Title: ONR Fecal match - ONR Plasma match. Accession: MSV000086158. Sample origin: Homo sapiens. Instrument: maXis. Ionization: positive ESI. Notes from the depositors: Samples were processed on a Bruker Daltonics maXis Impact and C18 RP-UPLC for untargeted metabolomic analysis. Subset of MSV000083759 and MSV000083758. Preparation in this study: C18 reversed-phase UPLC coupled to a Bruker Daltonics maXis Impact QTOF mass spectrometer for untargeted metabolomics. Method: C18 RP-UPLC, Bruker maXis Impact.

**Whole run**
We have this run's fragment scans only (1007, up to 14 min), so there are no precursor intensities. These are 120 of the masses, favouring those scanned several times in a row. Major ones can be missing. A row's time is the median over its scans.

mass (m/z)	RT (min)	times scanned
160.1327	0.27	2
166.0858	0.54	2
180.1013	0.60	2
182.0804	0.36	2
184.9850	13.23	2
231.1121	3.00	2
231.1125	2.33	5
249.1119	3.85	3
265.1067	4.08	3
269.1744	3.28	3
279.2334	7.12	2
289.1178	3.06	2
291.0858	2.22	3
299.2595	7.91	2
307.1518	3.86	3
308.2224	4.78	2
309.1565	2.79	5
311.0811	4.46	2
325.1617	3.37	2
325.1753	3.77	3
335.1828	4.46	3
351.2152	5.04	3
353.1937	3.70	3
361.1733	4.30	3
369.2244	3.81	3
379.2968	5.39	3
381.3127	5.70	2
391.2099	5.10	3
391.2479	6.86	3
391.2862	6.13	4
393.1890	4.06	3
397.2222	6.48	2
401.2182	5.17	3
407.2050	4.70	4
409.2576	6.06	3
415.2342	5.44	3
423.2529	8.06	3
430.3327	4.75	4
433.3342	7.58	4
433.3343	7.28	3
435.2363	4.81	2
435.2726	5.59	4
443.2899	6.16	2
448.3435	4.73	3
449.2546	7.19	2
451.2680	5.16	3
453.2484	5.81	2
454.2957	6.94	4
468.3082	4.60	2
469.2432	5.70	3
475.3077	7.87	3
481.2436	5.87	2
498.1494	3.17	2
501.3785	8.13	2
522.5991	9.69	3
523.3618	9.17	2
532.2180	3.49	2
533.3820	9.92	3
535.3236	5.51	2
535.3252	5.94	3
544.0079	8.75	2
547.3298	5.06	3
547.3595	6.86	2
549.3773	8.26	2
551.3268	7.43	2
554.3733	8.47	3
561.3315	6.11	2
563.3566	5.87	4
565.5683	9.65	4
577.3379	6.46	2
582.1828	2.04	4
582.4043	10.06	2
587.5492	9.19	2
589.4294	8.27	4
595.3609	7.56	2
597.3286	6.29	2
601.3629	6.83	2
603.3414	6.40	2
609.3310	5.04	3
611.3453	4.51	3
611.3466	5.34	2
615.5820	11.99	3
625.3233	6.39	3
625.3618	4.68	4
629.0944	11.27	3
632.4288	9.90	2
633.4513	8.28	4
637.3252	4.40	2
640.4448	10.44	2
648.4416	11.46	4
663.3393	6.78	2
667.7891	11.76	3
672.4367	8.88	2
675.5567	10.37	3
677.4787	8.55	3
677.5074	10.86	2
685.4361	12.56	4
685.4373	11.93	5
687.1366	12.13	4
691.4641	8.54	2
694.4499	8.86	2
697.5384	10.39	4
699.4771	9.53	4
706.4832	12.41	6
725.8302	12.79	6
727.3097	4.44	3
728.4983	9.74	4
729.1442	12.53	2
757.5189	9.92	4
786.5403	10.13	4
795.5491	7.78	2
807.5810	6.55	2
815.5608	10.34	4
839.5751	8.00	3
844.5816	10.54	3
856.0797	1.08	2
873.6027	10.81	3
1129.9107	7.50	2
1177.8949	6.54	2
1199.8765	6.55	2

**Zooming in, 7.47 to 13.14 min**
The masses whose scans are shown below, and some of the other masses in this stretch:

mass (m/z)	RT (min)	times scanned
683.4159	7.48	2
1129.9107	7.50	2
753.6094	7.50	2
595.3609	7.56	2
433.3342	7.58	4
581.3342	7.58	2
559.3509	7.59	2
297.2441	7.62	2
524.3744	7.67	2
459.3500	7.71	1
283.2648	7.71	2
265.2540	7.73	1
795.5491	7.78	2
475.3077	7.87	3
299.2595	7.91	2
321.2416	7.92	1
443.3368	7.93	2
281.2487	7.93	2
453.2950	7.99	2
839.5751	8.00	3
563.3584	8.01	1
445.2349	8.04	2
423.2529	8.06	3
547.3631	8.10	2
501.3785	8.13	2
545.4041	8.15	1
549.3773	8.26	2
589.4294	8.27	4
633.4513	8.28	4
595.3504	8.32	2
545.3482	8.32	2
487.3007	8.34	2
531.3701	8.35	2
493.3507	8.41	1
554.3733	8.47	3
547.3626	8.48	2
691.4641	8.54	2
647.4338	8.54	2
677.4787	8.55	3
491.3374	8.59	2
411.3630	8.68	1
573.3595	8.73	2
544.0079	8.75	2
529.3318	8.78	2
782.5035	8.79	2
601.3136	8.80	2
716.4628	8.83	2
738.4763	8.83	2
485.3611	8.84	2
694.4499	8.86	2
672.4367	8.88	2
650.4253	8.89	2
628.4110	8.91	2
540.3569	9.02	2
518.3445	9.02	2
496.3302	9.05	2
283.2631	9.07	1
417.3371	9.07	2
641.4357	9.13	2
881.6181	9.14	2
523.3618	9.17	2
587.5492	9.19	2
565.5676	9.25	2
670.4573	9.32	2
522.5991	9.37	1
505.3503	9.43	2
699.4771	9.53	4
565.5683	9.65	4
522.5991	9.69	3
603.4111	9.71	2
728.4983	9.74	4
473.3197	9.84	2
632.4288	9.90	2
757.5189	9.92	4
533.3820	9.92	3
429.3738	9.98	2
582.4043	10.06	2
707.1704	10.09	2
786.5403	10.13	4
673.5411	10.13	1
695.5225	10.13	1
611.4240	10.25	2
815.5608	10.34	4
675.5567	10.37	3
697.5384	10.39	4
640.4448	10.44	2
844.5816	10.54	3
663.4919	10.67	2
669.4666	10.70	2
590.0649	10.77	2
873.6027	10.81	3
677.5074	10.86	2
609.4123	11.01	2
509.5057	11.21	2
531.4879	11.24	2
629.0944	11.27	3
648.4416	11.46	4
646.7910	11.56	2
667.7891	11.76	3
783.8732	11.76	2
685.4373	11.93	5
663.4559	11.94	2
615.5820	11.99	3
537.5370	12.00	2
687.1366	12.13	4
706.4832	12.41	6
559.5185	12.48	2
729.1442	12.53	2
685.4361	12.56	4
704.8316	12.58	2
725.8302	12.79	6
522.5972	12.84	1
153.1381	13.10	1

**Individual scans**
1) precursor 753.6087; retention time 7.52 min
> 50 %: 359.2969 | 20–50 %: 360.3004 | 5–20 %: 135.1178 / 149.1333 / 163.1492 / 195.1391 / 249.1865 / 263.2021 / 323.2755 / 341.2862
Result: Ion formula C48H81O6+; adduct and structure open. Confidence 1.00. Likely class: Steroids and steroid derivatives.
Annotated peaks:
  135.1178 C10H15+
  149.1333 C11H17+
  163.1492 C12H19+
  195.1391 C12H19O2+
  249.1865 C16H25O2+
  263.2021 C17H27O2+
  323.2755 C24H35+
  341.2862 C24H37O+
  359.2969 C24H39O2+

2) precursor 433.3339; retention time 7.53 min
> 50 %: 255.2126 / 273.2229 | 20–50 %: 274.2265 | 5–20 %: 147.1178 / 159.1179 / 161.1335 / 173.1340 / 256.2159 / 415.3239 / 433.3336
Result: Ion formula C27H45O4+; adduct and structure open. Confidence 1.00.
Annotated peaks:
  147.1178 C11H15+
  159.1179 C12H15+
  161.1335 C12H17+
  173.1340 C13H17+
  255.2126 C19H27+
  273.2229 C19H29O+
  415.3239 C27H43O3+ (H2O lost)
  433.3336 precursor

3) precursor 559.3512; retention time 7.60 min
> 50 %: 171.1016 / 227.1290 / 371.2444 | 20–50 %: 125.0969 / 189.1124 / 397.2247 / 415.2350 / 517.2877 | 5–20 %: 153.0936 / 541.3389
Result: Tentative composition C29H51O10+.
Annotated peaks:
  125.0969 C8H13O+
  171.1016 C9H15O3+
  189.1124 C9H17O4+
  227.1290 C12H19O4+
  371.2444 C20H35O6+
  397.2247 C21H33O7+
  415.2350 C21H35O8+
  541.3389 C29H49O9+ (H2O lost)

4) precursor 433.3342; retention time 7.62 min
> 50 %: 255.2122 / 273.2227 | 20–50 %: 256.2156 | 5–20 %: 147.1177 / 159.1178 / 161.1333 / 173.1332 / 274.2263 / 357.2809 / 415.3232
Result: Tentatively Barbourgenin, CC1C2C(CC3C4CCC5CC(O)CCC5(C)C4CCC32C)OC12CCC(CO)CO2 or a related isomer (C27H44O4, [M+H]+). Confidence 0.50.
Annotated peaks:
  147.1177 C11H15+
  159.1178 C12H15+
  161.1333 C12H17+
  173.1332 C13H17+
  255.2122 C19H27+
  273.2227 C19H29O+
  357.2809 C24H37O2+ (C3H8O2 lost)
  415.3232 C27H43O3+ (H2O lost)

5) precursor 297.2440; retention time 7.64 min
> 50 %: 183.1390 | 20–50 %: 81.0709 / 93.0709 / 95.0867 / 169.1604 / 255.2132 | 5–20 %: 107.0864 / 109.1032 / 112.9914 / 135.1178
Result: Ion formula C18H33O3+; adduct and structure open. Confidence 1.00.
Annotated peaks:
  81.0709 C6H9+
  93.0709 C7H9+
  95.0867 C7H11+
  107.0864 C8H11+
  109.1032 C8H13+
  135.1178 C10H15+
  169.1604 C11H21O+
  183.1390 C11H19O2+

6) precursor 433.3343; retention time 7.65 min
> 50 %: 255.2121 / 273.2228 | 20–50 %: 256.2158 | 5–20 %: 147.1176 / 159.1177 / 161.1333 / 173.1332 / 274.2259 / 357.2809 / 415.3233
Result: Tentatively Barbourgenin, CC1C2C(CC3C4CCC5CC(O)CCC5(C)C4CCC32C)OC12CCC(CO)CO2 or a related isomer (C27H44O4, [M+H]+). Confidence 0.50.
Annotated peaks:
  147.1176 C11H15+
  159.1177 C12H15+
  161.1333 C12H17+
  173.1332 C13H17+
  255.2121 C19H27+
  273.2228 C19H29O+
  357.2809 C24H37O2+ (C3H8O2 lost)
  415.3233 C27H43O3+ (H2O lost)

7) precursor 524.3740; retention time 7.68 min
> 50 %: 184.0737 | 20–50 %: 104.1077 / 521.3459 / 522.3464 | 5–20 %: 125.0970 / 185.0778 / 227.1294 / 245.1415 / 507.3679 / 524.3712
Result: LPC 18:0, C26H54NO7P, [M+H]+; lysophosphatidylcholine by its class-specific fragments. The spectrum gives chain length, not branching or attachment site.
Annotated peaks:
  104.1077 C5H14NO+
  125.0970 C8H13O+
  184.0737 C5H15NO4P+
  227.1294 C12H19O4+
  524.3712 precursor

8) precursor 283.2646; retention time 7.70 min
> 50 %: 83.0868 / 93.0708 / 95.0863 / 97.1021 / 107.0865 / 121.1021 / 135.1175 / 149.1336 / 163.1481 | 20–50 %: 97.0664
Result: Ion formula C18H35O2+; adduct and structure open. Confidence 1.00. Likely class: Fatty Acyls.
Annotated peaks:
  83.0868 C6H11+
  93.0708 C7H9+
  95.0863 C7H11+
  97.0664 C6H9O+
  97.1021 C7H13+
  107.0865 C8H11+
  121.1021 C9H13+
  135.1175 C10H15+
  149.1336 C11H17+

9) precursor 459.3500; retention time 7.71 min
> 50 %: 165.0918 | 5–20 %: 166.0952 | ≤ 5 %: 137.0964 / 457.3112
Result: Ion C29H47O4+, likely [M+H]+ of C29H46O4; structure open. Confidence 0.89. Likely class: Prenol lipids.
Annotated peaks:
  165.0918 C10H13O2+

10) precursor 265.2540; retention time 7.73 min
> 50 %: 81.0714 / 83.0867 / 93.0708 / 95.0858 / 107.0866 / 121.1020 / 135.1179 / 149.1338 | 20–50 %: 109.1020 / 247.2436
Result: Ion formula C18H33O+; adduct and structure open. Confidence 1.00.
Annotated peaks:
  81.0714 C6H9+
  83.0867 C6H11+
  93.0708 C7H9+
  95.0858 C7H11+
  107.0866 C8H11+
  109.1020 C8H13+
  121.1020 C9H13+
  135.1179 C10H15+
  149.1338 C11H17+
  247.2436 C18H31+ (H2O lost)

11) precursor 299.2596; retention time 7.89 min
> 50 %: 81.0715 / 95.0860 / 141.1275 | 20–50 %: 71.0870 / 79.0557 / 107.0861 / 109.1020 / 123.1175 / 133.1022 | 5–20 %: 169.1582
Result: [M+H]+ of C18H34O3; best candidate, uncertain: 10-Oxooctadecanoic acid, CCCCCCCCC(=O)CCCCCCCCC(=O)O. Confidence 0.65. Likely class: Fatty Acyls.
Annotated peaks:
  71.0870 C5H11+
  79.0557 C6H7+
  81.0715 C6H9+
  95.0860 C7H11+
  107.0861 C8H11+
  109.1020 C8H13+
  123.1175 C9H15+
  133.1022 C10H13+
  141.1275 C9H17O+
  169.1582 C11H21O+
Candidates for C18H34O3 [M+H]+, with the chance of each:
  10-Oxooctadecanoic acid, CCCCCCCCC(=O)CCCCCCCCC(=O)O, p=0.65
  something else, p=0.35

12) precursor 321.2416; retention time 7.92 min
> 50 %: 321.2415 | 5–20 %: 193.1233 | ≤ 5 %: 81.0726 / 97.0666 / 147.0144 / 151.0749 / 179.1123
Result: Comes out with scan 11, and the two masses fit one molecule, C18H34O3, as [M+H]+ there and [M+Na]+ here. The ion is then C18H34NaO3+.

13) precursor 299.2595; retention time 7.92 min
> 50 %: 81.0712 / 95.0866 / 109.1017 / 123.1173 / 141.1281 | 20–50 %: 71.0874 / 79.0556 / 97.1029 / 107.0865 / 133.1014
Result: [M+H]+ of C18H34O3; best candidate, uncertain: 10-Oxooctadecanoic acid, CCCCCCCCC(=O)CCCCCCCCC(=O)O. Confidence 0.65.
Annotated peaks:
  71.0874 C5H11+
  79.0556 C6H7+
  81.0712 C6H9+
  95.0866 C7H11+
  97.1029 C7H13+
  107.0865 C8H11+
  109.1017 C8H13+
  123.1173 C9H15+
  133.1014 C10H13+
  141.1281 C9H17O+
Candidates for C18H34O3 [M+H]+, with the chance of each:
  10-Oxooctadecanoic acid, CCCCCCCCC(=O)CCCCCCCCC(=O)O, p=0.65
  something else, p=0.35

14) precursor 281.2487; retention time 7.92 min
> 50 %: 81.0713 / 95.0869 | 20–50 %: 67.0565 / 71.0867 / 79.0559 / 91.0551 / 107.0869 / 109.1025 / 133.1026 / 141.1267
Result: Elutes with scan 11, and the two masses fit one molecule, C18H34O3, as [M+H]+ there and [M+H-H2O]+ here. Tentatively the lipid FA 18:1;O (C18H34O3, [M+H-H2O]+). Confidence 0.57.
Annotated peaks:
  71.0867 C5H11+
  79.0559 C6H7+
  81.0713 C6H9+
  91.0551 C7H7+
  95.0869 C7H11+
  107.0869 C8H11+
  109.1025 C8H13+
  133.1026 C10H13+
  141.1267 C9H17O+

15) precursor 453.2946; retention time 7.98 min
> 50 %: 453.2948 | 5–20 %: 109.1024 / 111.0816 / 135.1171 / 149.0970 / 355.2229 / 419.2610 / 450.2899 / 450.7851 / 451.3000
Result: Small ions: 109.1024 C8H13+.

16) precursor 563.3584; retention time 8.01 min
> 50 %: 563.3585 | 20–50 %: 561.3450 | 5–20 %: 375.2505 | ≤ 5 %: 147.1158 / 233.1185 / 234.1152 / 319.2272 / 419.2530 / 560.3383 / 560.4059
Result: Tentative composition C30H52NaO8+.

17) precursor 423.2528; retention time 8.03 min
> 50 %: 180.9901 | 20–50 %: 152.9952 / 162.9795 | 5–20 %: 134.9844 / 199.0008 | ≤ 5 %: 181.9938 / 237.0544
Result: [M+H]+ of C20H39O7P; best candidate, uncertain: dibutyl 2-dibutoxyphosphorylbutanedioate, CCCCOC(=O)CC(C(=O)OCCCC)P(=O)(OCCCC)OCCCC. This scan alone may not settle the call. Confidence 0.58.
Annotated peaks:
  134.9844 C3H4O4P+
  152.9952 C3H6O5P+
  162.9795 C4H4O5P+
  180.9901 C4H6O6P+
  199.0008 C4H8O7P+
  237.0544 C8H14O6P+
Candidates for C20H39O7P [M+H]+, with the chance of each:
  dibutyl 2-dibutoxyphosphorylbutanedioate, CCCCOC(=O)CC(C(=O)OCCCC)P(=O)(OCCCC)OCCCC, p=0.58
  something else, p=0.42

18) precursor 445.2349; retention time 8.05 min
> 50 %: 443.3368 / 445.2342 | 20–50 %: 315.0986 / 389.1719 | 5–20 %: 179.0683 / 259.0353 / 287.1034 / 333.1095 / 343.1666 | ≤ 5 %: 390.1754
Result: Appears at about the same time as scan 17, and the two masses fit one molecule, C20H39O7P, as [M+H]+ there and [M+Na]+ here. The ion is then C20H39NaO7P+.

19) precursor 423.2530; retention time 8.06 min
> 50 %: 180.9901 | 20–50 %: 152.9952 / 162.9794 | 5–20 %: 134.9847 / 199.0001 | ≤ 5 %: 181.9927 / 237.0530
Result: [M+H]+ of C20H39O7P; best candidate, uncertain: dibutyl 2-dibutoxyphosphorylbutanedioate, CCCCOC(=O)CC(C(=O)OCCCC)P(=O)(OCCCC)OCCCC. This scan alone may not settle the call. Confidence 0.58.
Annotated peaks:
  134.9847 C3H4O4P+
  152.9952 C3H6O5P+
  162.9794 C4H4O5P+
  180.9901 C4H6O6P+
  199.0001 C4H8O7P+
  237.0530 C8H14O6P+
Candidates for C20H39O7P [M+H]+, with the chance of each:
  dibutyl 2-dibutoxyphosphorylbutanedioate, CCCCOC(=O)CC(C(=O)OCCCC)P(=O)(OCCCC)OCCCC, p=0.58
  something else, p=0.42

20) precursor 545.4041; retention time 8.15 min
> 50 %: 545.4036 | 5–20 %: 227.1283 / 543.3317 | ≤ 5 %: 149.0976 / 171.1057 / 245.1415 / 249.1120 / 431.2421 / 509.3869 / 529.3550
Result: Losses from the precursor: 2 H2O to 509.3869.

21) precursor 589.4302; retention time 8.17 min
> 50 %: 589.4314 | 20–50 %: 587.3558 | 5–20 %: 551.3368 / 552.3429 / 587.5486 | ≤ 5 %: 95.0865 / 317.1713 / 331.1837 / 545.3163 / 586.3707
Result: Small ions: 95.0865 C7H11+.

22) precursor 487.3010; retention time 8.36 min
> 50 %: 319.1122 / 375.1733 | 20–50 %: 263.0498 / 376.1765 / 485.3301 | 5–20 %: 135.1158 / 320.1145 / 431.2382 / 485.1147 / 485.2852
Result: [M+H]+ of C29H43O4P; best candidate, uncertain: CC(C)(C)c1cc2c(c(C(C)(C)C)c1)OP(=O)(O)Oc1c(cc(C(C)(C)C)cc1C(C)(C)C)C2. Confidence 0.56.
Annotated peaks:
  135.1158 C10H15+
  319.1122 C17H20O4P+
  375.1733 C21H28O4P+
  431.2382 C25H36O4P+ (C4H8 lost)
Candidates for C29H43O4P [M+H]+, with the chance of each:
  CC(C)(C)c1cc2c(c(C(C)(C)C)c1)OP(=O)(O)Oc1c(cc(C(C)(C)C)cc1C(C)(C)C)C2, p=0.56
  something else, p=0.44

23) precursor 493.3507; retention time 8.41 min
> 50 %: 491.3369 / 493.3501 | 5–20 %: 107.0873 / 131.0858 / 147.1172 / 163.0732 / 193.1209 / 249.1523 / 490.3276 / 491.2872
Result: Small ions: 107.0873 C8H11+. Tentative formulas, best first: C24H49N2O8+, score 0.17.

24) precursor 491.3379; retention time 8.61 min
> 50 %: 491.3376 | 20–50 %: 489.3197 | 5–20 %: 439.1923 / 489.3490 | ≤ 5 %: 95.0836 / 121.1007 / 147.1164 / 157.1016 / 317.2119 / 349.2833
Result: Tentative composition C27H48NaO6+.

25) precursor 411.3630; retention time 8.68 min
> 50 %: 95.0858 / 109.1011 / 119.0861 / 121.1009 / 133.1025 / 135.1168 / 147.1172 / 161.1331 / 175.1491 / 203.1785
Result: Level 3: related to the [M+H]+ ion of Soyaspongenol C, CC1(C)C=CC2(C)CCC3(C)C(=CCC4C5(C)CCC(O)C(C)(CO)C5CCC43C)C2C1, with -CH2O (-30.0106 Da). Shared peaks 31, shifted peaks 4. That gives C29H46O ([M+H]+). The formula is firmer than the structure.
Annotated peaks:
  95.0858 C7H11+
  109.1011 C8H13+
  119.0861 C9H11+
  121.1009 C9H13+
  133.1025 C10H13+
  135.1168 C10H15+
  147.1172 C11H15+
  161.1331 C12H17+
  175.1491 C13H19+
  203.1785 C15H23+

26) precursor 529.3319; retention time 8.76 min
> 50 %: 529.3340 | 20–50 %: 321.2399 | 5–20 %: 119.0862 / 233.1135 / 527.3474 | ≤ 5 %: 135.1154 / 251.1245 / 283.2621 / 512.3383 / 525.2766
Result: Tentative formulas, best first: C26H50NaO9+, score 0.12.

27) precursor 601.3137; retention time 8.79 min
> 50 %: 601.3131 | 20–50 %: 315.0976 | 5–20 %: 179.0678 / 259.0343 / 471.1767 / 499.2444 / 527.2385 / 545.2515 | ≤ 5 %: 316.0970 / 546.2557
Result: Ion C28H51NaO10P+, likely [M+Na]+ of C28H51O10P; structure open. This scan alone may not settle the call. Confidence 0.77.
Annotated peaks:
  179.0678 C8H12NaO3+
  471.1767 C20H33NaO9P+
  527.2385 C24H41NaO9P+ (C4H10O lost)
  545.2515 C24H43NaO10P+ (C4H8 lost)
  601.3131 precursor

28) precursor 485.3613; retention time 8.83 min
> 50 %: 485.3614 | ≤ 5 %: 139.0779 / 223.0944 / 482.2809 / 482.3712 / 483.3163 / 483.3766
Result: Ion formula C29H50NaO4+; adduct and structure open. Another ion of the same compound would help confirm this.

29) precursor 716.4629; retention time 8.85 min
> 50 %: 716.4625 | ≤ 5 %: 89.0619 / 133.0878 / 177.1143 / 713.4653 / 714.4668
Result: Tentative composition C34H70NO12S+.

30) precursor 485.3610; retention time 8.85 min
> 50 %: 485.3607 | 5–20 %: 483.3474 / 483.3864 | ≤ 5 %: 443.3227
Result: Ion formula C29H50NaO4+; adduct and structure open. Another ion of the same compound would help confirm this.

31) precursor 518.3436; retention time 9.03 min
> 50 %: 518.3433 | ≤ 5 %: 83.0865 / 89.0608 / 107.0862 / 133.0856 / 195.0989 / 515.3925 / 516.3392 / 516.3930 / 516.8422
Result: Small ions: 89.0608 C4H9O2+, 83.0865 C6H11+.

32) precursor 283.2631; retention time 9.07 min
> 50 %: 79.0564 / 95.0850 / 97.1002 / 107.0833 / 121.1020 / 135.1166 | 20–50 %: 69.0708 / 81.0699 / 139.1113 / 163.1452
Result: Ion formula C18H35O2+; adduct and structure open. Confidence 0.98.
Annotated peaks:
  69.0708 C5H9+
  79.0564 C6H7+
  81.0699 C6H9+
  95.0850 C7H11+
  97.1002 C7H13+
  121.1020 C9H13+
  135.1166 C10H15+
  139.1113 C9H15O+

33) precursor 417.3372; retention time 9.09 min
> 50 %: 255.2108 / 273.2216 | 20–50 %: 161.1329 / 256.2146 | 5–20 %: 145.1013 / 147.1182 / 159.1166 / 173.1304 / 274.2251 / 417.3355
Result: [M+H]+ of C27H44O3. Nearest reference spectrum Tigogenin, CC1CCC2(OC1)OC1CC3C4CCC5CC(O)CCC5(C)C4CCC3(C)C1C2C; the fit is partial, so an isomer is as likely. Belongs to Prenol lipids.
Annotated peaks:
  145.1013 C11H13+
  147.1182 C11H15+
  159.1166 C12H15+
  161.1329 C12H17+
  255.2108 C19H27+
  273.2216 C19H29O+
  417.3355 precursor

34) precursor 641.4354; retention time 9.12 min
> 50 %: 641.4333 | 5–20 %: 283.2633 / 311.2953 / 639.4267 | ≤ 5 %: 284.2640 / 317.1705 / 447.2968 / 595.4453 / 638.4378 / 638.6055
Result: No confident match or formula.

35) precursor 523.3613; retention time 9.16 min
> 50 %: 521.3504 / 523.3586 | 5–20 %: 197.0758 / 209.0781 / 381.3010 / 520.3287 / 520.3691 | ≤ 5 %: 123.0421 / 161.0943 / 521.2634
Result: Tentative composition C28H52NaO7+. This scan alone may not settle the call.

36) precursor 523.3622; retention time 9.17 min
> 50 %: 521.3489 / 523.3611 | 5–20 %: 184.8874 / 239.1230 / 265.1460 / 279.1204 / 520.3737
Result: Tentative composition C28H52NaO7+. This scan alone may not settle the call.

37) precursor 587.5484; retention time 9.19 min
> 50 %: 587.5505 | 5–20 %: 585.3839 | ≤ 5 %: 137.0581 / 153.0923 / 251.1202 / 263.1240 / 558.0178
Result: Ion formula C36H72N2NaO2+; adduct and structure open. Another ion of the same compound would help confirm this.

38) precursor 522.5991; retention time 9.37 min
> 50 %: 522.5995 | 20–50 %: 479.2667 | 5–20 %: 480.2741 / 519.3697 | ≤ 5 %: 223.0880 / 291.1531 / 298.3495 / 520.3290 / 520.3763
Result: Tentative composition C36H76N+. This scan alone may not settle the call.

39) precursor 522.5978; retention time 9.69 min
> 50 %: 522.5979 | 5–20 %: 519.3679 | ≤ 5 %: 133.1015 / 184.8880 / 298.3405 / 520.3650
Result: Tentative composition C36H76N+. This scan alone may not settle the call.

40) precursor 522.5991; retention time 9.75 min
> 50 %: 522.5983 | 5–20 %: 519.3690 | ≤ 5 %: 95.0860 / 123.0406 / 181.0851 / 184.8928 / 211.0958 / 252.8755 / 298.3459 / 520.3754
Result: Tentative composition C36H76N+.

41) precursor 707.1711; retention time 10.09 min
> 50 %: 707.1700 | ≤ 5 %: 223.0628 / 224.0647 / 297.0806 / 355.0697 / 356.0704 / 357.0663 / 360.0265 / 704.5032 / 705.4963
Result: Reads as siloxane background ion. This scan alone may not settle the call. Confidence 0.93.

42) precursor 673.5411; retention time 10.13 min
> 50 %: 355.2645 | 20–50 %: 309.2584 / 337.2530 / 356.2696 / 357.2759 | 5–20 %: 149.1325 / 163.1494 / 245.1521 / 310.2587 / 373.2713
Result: Ion C42H73O6+, likely [M+H]+ of C42H72O6; structure open. Confidence 0.93.
Annotated peaks:
  149.1325 C11H17+
  163.1494 C12H19+
  245.1521 C16H21O2+
  309.2584 C23H33+
  337.2530 C24H33O+
  355.2645 C24H35O2+
  357.2759 C24H37O2+
  373.2713 C24H37O3+
Candidates for C42H72O6 [M+H]+, with the chance of each:
  CCCCCCC(O)CCCCCCCCCCC(=O)OC1CCC2(C)C(CCC3C2CC(=O)C2(C)C(C(C)CCC(=O)O)CCC32)C1 (in silico), p=0.09
  CCCCCCCCC=CCCCCCCCC(=O)OC1CCC2(C)C(C1)CC(O)C1C2CC(O)C2(C)C(C(C)CCC(=O)O)CCC12, p=0.07
  something else, p=0.84

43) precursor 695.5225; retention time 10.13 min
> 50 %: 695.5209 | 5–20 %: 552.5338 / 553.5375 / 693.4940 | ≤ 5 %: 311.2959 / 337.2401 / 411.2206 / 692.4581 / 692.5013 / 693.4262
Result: Appears at about the same time as scan 42, and together they fit one molecule, C42H72O6, as [M+H]+ there and [M+Na]+ here. So this ion is probably C42H72NaO6+.

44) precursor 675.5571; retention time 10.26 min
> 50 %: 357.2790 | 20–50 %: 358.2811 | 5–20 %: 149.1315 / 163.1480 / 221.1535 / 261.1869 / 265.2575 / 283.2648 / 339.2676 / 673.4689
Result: Ion C42H75O6+, likely [M+H]+ of C42H74O6; structure open. Confidence 0.82. Likely class: Steroids and steroid derivatives. This scan alone may not settle the call.
Annotated peaks:
  149.1315 C11H17+
  163.1480 C12H19+
  221.1535 C14H21O2+
  261.1869 C17H25O2+
  283.2648 C18H35O2+
  339.2676 C24H35O+
  357.2790 C24H37O2+
Candidates for C42H74O6 [M+H]+, with the chance of each:
  CCCCCCC(O)CCCCCCCCCCC(=O)OC1CCC2(C)C(CCC3C2CC(O)C2(C)C(C(C)CCC(=O)O)CCC32)C1 (in silico), p=0.07
  CCCCCCC(O)CCCCCCCCCCC(=O)OC1CCC2(C)C(C1)CC(O)C1C2CCC2(C)C(C(C)CCC(=O)O)CCC12 (in silico), p=0.05
  something else, p=0.88

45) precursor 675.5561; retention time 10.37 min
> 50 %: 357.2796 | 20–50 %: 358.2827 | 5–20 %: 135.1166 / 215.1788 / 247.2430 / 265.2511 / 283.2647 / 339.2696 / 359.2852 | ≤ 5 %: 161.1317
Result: Ion formula C42H75O6+; adduct and structure open. Confidence 0.90. Likely class: Steroids and steroid derivatives.
Annotated peaks:
  135.1166 C10H15+
  161.1317 C12H17+
  215.1788 C16H23+
  247.2430 C18H31+
  265.2511 C18H33O+
  283.2647 C18H35O2+
  339.2696 C24H35O+
  357.2796 C24H37O2+

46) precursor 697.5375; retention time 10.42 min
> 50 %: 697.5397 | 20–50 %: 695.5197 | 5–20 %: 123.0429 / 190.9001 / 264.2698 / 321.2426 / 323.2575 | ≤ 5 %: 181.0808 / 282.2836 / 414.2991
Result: Elutes with scan 44, and together they fit one molecule, C42H74O6, as [M+H]+ there and [M+Na]+ here. That would make the ion C42H74NaO6+.

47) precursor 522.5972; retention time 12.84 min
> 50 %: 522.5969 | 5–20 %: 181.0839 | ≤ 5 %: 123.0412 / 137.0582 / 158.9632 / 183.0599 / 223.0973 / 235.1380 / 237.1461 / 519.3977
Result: Tentative composition C36H76N+. This scan alone may not settle the call.

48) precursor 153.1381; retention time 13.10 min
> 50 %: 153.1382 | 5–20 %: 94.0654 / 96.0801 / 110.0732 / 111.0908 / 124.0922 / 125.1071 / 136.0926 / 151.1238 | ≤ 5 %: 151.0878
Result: Ion formula C9H17N2+; adduct and structure open. Confidence 0.97.
Annotated peaks:
  94.0654 C6H8N+ (C3H9N lost)
  96.0801 C6H10N+ (C3H7N lost)
  111.0908 C6H11N2+ (C3H6 lost)
  125.1071 C7H13N2+ (C2H4 lost)
  153.1382 precursor

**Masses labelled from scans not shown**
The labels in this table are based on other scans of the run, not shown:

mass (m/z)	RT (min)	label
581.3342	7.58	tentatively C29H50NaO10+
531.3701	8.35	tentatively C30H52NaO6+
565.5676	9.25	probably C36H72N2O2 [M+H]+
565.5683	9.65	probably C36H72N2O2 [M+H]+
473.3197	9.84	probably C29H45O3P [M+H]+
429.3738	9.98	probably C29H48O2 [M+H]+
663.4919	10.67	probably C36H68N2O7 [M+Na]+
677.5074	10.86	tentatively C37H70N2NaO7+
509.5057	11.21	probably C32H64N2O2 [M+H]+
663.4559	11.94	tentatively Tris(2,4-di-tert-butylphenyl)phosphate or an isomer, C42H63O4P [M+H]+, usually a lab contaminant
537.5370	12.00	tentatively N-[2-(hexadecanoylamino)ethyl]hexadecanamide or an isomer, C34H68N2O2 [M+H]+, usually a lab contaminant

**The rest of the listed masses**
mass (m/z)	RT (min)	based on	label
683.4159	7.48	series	probably an ethoxylated polymer, in a series 44.026 Da apart in neutral mass
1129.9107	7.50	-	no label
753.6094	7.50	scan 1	C48H81O6+
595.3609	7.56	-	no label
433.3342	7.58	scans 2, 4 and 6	tentatively Barbourgenin or an isomer, C27H44O4 [M+H]+
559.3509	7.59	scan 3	tentatively C29H51O10+
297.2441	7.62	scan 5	C18H33O3+
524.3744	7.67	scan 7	LPC 18:0, C26H54NO7P [M+H]+
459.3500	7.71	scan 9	probably C29H46O4 [M+H]+
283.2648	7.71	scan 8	C18H35O2+
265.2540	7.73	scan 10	C18H33O+
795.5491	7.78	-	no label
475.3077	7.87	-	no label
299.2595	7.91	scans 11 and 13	tentatively 10-Oxooctadecanoic acid, C18H34O3 [M+H]+
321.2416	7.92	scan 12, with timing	probably [M+Na]+ of the molecule that gives 299.2595 (tentatively 10-Oxooctadecanoic acid)
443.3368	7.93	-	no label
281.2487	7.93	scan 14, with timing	probably [M+H-H2O]+ of the molecule that gives 299.2595 (tentatively 10-Oxooctadecanoic acid)
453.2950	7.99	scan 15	no label
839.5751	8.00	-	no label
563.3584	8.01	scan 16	tentatively C30H52NaO8+
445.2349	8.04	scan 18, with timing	probably [M+Na]+ of the molecule that gives 423.2529 (tentatively dibutyl 2-dibutoxyphosphorylbutanedioate), usually a lab contaminant
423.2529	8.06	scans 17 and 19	tentatively dibutyl 2-dibutoxyphosphorylbutanedioate, C20H39O7P [M+H]+, usually a lab contaminant
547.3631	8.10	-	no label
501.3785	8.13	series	probably an ethoxylated polymer, in a series 44.026 Da apart in neutral mass
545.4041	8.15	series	probably an ethoxylated polymer, in a series 44.026 Da apart in neutral mass
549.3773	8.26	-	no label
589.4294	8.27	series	probably an ethoxylated polymer, in a series 44.026 Da apart in neutral mass
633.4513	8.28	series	probably an ethoxylated polymer, in a series 44.026 Da apart in neutral mass
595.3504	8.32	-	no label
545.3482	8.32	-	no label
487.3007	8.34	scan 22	tentatively CC(C)(C)c1cc2c(c(C(C)(C)C)c1)OP(=O)(O)Oc1c(cc(C(C)(C)C)cc1C(C)(C)C)C2, C29H43O4P [M+H]+, usually a lab contaminant
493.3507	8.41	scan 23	no label
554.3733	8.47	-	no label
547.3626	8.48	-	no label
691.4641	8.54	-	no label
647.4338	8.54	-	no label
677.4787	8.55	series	probably an ethoxylated polymer, in a series 44.026 Da apart in neutral mass
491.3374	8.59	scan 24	tentatively C27H48NaO6+
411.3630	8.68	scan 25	probably C29H46O [M+H]+
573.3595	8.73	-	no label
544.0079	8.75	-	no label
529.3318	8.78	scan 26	no label
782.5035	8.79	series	probably an ethoxylated polymer, in a series 44.026 Da apart in neutral mass
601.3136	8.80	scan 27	probably C28H51O10P [M+Na]+
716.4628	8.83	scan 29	tentatively C34H70NO12S+, in a PEG-type series, so probably a contaminant
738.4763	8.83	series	probably an ethoxylated polymer, in a series 44.026 Da apart in neutral mass
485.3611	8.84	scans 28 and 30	probably C29H50NaO4+
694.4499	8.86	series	probably an ethoxylated polymer, in a series 44.026 Da apart in neutral mass
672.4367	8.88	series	probably an ethoxylated polymer, in a series 44.026 Da apart in neutral mass
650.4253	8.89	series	probably an ethoxylated polymer, in a series 44.026 Da apart in neutral mass
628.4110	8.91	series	probably an ethoxylated polymer, in a series 44.026 Da apart in neutral mass
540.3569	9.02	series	probably an ethoxylated polymer, in a series 44.026 Da apart in neutral mass
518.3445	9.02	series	probably an ethoxylated polymer, in a series 44.026 Da apart in neutral mass
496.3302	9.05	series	probably an ethoxylated polymer, in a series 44.026 Da apart in neutral mass
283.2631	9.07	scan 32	C18H35O2+
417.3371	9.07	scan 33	tentatively Tigogenin or an isomer, C27H44O3 [M+H]+
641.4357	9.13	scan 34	no label
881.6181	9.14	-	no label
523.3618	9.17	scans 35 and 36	tentatively C28H52NaO7+
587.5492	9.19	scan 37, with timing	probably [M+Na]+ of the molecule that gives 565.5676 (C36H72N2O2)
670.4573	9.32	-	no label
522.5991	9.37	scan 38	tentatively C36H76N+
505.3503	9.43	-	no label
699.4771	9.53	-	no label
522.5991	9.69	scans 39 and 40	tentatively C36H76N+
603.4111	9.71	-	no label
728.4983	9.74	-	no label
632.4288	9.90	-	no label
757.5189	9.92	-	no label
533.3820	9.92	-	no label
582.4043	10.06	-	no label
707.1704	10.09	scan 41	probably a siloxane background ion
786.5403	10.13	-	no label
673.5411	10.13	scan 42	probably C42H72O6 [M+H]+
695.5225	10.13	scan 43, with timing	probably [M+Na]+ of the molecule that gives 673.5411 (C42H72O6)
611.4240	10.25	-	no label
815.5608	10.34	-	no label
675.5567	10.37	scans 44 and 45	probably C42H74O6 [M+H]+
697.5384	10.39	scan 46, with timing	probably [M+Na]+ of the molecule that gives 675.5567 (C42H74O6)
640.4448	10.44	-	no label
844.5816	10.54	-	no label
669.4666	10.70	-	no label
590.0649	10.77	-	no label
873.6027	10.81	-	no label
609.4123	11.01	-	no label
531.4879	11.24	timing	probably [M+Na]+ of the molecule that gives 509.5057 (C32H64N2O2)
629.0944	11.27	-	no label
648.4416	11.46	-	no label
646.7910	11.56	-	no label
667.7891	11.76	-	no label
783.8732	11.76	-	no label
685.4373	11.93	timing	probably [M+Na]+ of the molecule that gives 663.4559 (tentatively Tris(2,4-di-tert-butylphenyl)phosphate or an isomer), usually a lab contaminant
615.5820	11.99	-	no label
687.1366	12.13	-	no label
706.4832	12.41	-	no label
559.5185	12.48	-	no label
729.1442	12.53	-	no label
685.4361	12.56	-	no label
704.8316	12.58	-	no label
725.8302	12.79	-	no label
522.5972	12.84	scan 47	tentatively C36H76N+
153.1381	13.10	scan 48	C9H17N2+

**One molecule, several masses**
- At 7.91 min, 3 masses probably come from one molecule, tentatively 10-Oxooctadecanoic acid (C18H34O3): 299.2595 [M+H]+, 321.2416 [M+Na]+ and 281.2487 [M+H-H2O]+.
- At 8.06 min, 2 masses probably come from one molecule, tentatively dibutyl 2-dibutoxyphosphorylbutanedioate (C20H39O7P), usually a lab contaminant: 423.2529 [M+H]+ and 445.2349 [M+Na]+.
- At 9.25 min, 2 masses probably come from one molecule, C36H72N2O2: 565.5676 [M+H]+ and 587.5492 [M+Na]+.
- At 10.13 min, 2 masses probably come from one molecule, C42H72O6: 673.5411 [M+H]+ and 695.5225 [M+Na]+.
- At 10.37 min, 2 masses probably come from one molecule, C42H74O6: 675.5567 [M+H]+ and 697.5384 [M+Na]+.
- At 11.21 min, 2 masses probably come from one molecule, C32H64N2O2: 509.5057 [M+H]+ and 531.4879 [M+Na]+.
- At 11.94 min, 2 masses probably come from one molecule, tentatively Tris(2,4-di-tert-butylphenyl)phosphate or an isomer (C42H63O4P), usually a lab contaminant: 663.4559 [M+H]+ and 685.4373 [M+Na]+.